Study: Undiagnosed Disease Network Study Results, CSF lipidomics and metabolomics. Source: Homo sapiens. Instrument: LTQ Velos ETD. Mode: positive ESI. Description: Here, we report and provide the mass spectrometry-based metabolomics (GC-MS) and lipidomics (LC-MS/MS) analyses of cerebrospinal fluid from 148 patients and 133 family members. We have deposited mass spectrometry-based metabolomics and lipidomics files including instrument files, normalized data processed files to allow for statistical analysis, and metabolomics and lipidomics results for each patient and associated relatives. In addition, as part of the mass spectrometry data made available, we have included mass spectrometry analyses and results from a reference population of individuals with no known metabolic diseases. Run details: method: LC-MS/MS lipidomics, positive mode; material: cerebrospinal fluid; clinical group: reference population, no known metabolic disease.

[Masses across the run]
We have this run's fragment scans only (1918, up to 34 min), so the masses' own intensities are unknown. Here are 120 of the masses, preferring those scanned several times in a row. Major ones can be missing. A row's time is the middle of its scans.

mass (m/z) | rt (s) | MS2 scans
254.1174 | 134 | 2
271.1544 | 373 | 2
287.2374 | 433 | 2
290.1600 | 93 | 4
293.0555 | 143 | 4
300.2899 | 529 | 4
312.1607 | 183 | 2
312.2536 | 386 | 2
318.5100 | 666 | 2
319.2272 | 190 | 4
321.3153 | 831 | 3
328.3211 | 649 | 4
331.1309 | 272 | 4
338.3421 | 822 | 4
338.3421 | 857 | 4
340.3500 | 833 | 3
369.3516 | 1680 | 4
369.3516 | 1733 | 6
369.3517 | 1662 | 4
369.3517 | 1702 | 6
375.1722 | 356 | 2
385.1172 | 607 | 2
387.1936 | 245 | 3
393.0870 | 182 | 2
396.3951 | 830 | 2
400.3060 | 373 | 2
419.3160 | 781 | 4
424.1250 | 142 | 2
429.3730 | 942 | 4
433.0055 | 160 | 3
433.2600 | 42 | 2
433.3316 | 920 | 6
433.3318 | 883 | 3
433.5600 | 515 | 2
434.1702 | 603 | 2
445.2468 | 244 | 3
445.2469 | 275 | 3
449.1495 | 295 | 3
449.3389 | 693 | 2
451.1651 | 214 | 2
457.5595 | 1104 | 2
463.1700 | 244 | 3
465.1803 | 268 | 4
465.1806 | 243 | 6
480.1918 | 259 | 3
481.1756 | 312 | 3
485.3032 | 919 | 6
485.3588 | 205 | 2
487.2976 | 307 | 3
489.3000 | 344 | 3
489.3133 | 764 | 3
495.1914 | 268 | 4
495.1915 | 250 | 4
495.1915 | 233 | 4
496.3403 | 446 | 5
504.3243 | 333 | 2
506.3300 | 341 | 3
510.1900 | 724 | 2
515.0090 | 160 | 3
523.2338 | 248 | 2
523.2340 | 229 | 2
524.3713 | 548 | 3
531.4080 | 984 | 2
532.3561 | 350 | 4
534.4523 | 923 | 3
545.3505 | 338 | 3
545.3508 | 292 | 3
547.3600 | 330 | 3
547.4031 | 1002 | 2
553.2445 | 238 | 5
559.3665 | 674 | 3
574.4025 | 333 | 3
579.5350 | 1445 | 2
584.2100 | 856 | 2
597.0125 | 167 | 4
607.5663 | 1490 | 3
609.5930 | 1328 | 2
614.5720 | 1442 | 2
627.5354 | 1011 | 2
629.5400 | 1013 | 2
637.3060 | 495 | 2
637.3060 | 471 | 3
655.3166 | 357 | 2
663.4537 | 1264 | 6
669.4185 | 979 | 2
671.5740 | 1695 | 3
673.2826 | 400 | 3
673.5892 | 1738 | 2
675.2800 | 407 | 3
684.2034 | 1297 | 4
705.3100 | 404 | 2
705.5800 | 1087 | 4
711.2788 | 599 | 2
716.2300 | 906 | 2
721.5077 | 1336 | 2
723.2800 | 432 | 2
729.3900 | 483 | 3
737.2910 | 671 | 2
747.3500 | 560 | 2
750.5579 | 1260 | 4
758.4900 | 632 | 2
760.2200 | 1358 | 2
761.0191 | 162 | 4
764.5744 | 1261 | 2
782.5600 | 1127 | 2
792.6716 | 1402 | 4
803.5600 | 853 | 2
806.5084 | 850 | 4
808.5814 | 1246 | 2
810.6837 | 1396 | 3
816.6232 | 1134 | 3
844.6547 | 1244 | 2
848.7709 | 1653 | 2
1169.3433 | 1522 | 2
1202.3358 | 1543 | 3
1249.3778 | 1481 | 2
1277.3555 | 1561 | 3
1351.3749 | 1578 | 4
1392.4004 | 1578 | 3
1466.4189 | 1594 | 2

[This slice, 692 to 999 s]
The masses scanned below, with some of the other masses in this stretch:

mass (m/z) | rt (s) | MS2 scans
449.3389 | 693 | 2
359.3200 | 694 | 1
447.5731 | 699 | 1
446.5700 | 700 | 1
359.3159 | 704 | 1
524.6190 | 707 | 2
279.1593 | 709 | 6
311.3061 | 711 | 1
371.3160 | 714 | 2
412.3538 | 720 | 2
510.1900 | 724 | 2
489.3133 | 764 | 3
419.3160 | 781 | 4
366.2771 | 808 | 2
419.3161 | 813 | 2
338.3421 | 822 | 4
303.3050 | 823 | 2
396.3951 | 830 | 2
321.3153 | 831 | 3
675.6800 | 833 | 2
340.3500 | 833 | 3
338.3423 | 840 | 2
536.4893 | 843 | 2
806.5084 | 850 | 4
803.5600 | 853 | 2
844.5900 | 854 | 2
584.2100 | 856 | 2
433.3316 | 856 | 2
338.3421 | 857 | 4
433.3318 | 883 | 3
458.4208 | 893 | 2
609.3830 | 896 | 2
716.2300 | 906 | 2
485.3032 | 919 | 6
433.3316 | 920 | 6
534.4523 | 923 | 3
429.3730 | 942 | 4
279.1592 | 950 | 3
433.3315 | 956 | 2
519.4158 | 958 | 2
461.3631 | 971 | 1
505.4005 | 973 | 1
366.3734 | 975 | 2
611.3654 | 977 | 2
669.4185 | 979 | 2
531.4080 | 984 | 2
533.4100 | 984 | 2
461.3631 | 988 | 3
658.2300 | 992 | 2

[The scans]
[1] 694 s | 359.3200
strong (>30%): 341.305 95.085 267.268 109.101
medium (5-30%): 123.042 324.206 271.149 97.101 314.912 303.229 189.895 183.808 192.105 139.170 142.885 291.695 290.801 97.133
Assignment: Fragments with one fitting formula: 109.101 C8H13+, 97.101 C7H13+, 95.085 C7H11+.

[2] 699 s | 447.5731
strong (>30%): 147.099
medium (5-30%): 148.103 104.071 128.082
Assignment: Fragments with one fitting formula: 128.082 C5H10N3O+, 104.071 C4H10NO2+.

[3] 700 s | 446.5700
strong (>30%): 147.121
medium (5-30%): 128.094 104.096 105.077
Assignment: Likely siloxane background ion. This scan alone may not settle the call. (p = 0.93)

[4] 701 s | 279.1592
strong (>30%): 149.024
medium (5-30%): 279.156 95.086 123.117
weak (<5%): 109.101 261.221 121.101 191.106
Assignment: Composition C16H23O4+; not identified further. (p = 1.00). Likely class: Benzene and substituted derivatives.
Peak assignments: 95.086 C7H11+; 109.101 C8H13+; 121.101 C9H13+; 123.117 C9H15+; 149.024 C8H5O3+; 279.156 precursor

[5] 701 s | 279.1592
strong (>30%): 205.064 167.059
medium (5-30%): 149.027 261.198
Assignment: Composition C16H23O4+; not identified further. This scan alone may not settle the call. Some main peaks are unassigned, so the spectrum may be mixed.

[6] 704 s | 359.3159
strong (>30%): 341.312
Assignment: Composition C21H43O4+; not identified further. Some main peaks are unassigned, so the spectrum may be mixed.

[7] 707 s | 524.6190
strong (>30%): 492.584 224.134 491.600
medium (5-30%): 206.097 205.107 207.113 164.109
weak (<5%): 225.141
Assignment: Likely inorganic or metal-containing ion. This scan alone may not settle the call. (p = 0.78)

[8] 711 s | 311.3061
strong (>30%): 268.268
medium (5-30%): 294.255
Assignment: Tentative composition C19H39N2O+. Some main peaks are unassigned, so the spectrum may be mixed.

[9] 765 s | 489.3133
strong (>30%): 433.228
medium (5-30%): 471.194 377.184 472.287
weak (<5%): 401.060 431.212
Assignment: Composition C29H46O4P+; not identified further. This scan alone may not settle the call. Some main peaks are unassigned, so the spectrum may be mixed.

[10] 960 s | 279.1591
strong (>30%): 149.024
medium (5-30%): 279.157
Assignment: Tentatively Dibutyl phthalate, CCCCOC(=O)c1ccccc1C(=O)OCCCC or a related isomer (C16H22O4, [M+H]+). (p = 0.51). Likely class: Benzene and substituted derivatives.
Peak assignments: 149.024 C8H5O3+; 279.157 precursor

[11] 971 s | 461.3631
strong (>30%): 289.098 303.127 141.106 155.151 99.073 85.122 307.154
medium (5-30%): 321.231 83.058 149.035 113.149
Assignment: Composition C29H49O4+; not identified further. This scan alone may not settle the call. Some main peaks are unassigned, so the spectrum may be mixed.

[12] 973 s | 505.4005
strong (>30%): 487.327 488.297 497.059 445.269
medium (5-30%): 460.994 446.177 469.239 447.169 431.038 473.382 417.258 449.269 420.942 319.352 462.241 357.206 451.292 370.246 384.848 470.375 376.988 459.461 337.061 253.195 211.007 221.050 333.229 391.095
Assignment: Tentative composition C30H53N2O4+. This scan alone may not settle the call.

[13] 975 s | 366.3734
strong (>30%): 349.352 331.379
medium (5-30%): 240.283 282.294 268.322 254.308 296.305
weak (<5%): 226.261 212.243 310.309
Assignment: Tentative composition C24H48NO+.

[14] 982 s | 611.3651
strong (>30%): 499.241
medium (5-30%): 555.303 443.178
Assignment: Tentative composition C40H52O3P+. (p = 0.66). Likely class: Benzene and substituted derivatives.
Chance of each structure for C40H51O3P [M+H]+: CC(C)(C)c1ccc(OP(Oc2ccc(-c3ccccc3)cc2)Oc2ccc(C(C)(C)C)cc2C(C)(C)C)c(C(C)(C)C)c1 (in silico): 10%; none of these: 90%
Peak assignments: 443.178 C28H28O3P+; 499.241 C32H36O3P+; 555.303 C36H44O3P+ (loss of C4H8)

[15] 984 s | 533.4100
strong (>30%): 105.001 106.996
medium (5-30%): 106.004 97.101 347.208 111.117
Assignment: Fragments with one fitting formula: 111.117 C8H15+, 97.101 C7H13+.

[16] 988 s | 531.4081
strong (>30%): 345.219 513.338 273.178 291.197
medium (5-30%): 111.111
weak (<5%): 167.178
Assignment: Tentative composition C30H59O5S+. This scan alone may not settle the call. Some main peaks are unassigned, so the spectrum may be mixed.

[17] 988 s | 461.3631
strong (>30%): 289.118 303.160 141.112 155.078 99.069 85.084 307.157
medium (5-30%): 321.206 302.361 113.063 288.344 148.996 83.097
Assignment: Composition C29H49O4+; not identified further. This scan alone may not settle the call. Some main peaks are unassigned, so the spectrum may be mixed.

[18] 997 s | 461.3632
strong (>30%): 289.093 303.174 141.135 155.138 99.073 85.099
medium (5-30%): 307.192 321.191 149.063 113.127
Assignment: Composition C29H49O4+; not identified further. This scan alone may not settle the call. Some main peaks are unassigned, so the spectrum may be mixed.

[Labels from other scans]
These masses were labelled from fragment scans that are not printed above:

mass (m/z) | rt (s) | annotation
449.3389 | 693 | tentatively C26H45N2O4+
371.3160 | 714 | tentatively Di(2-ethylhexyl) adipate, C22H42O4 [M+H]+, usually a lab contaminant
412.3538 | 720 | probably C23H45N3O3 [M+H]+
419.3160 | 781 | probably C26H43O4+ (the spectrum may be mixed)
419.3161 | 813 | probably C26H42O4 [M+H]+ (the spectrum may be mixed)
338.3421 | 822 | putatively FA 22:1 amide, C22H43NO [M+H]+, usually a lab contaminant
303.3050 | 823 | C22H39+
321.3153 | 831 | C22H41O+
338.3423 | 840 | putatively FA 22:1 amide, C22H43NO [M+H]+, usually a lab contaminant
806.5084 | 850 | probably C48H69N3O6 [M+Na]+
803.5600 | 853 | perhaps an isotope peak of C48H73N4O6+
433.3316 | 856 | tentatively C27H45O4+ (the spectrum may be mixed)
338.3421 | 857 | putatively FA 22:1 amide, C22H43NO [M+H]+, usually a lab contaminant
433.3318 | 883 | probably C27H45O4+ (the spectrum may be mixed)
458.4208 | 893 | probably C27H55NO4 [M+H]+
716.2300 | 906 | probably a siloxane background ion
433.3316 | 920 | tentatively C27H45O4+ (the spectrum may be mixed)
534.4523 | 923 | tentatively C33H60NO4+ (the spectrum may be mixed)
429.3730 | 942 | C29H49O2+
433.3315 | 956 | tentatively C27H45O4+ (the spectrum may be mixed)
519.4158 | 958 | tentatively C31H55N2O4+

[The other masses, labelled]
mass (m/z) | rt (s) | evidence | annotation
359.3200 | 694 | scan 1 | not assigned
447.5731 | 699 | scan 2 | not assigned
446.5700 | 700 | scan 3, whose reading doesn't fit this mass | not assigned
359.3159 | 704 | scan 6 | probably C21H43O4+ (the spectrum may be mixed)
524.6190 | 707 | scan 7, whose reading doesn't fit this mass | not assigned
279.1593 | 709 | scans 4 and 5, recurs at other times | C16H23O4+ (perhaps background, or a peak's tail)
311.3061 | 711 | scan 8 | tentatively C19H39N2O+ (the spectrum may be mixed)
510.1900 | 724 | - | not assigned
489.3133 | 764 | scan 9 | probably C29H46O4P+ (the spectrum may be mixed)
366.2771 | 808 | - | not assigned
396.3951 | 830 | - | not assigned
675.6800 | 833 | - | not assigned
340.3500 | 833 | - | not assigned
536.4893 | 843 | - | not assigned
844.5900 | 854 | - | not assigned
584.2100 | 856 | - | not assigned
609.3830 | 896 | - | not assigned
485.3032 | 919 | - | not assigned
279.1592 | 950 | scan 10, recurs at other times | tentatively Dibutyl phthalate or an isomer, C16H22O4 [M+H]+, usually a lab contaminant (perhaps background, or a peak's tail)
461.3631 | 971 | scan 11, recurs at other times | probably C29H49O4+ (the spectrum may be mixed) (perhaps background, or a peak's tail)
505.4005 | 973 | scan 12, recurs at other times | tentatively C30H53N2O4+ (perhaps background, or a peak's tail)
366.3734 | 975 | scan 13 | tentatively C24H48NO+
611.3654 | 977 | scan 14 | tentatively C40H52O3P+
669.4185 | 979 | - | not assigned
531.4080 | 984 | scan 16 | tentatively C30H59O5S+ (the spectrum may be mixed)
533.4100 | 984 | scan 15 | not assigned
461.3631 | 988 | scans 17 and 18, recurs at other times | probably C29H49O4+ (the spectrum may be mixed) (perhaps background, or a peak's tail)
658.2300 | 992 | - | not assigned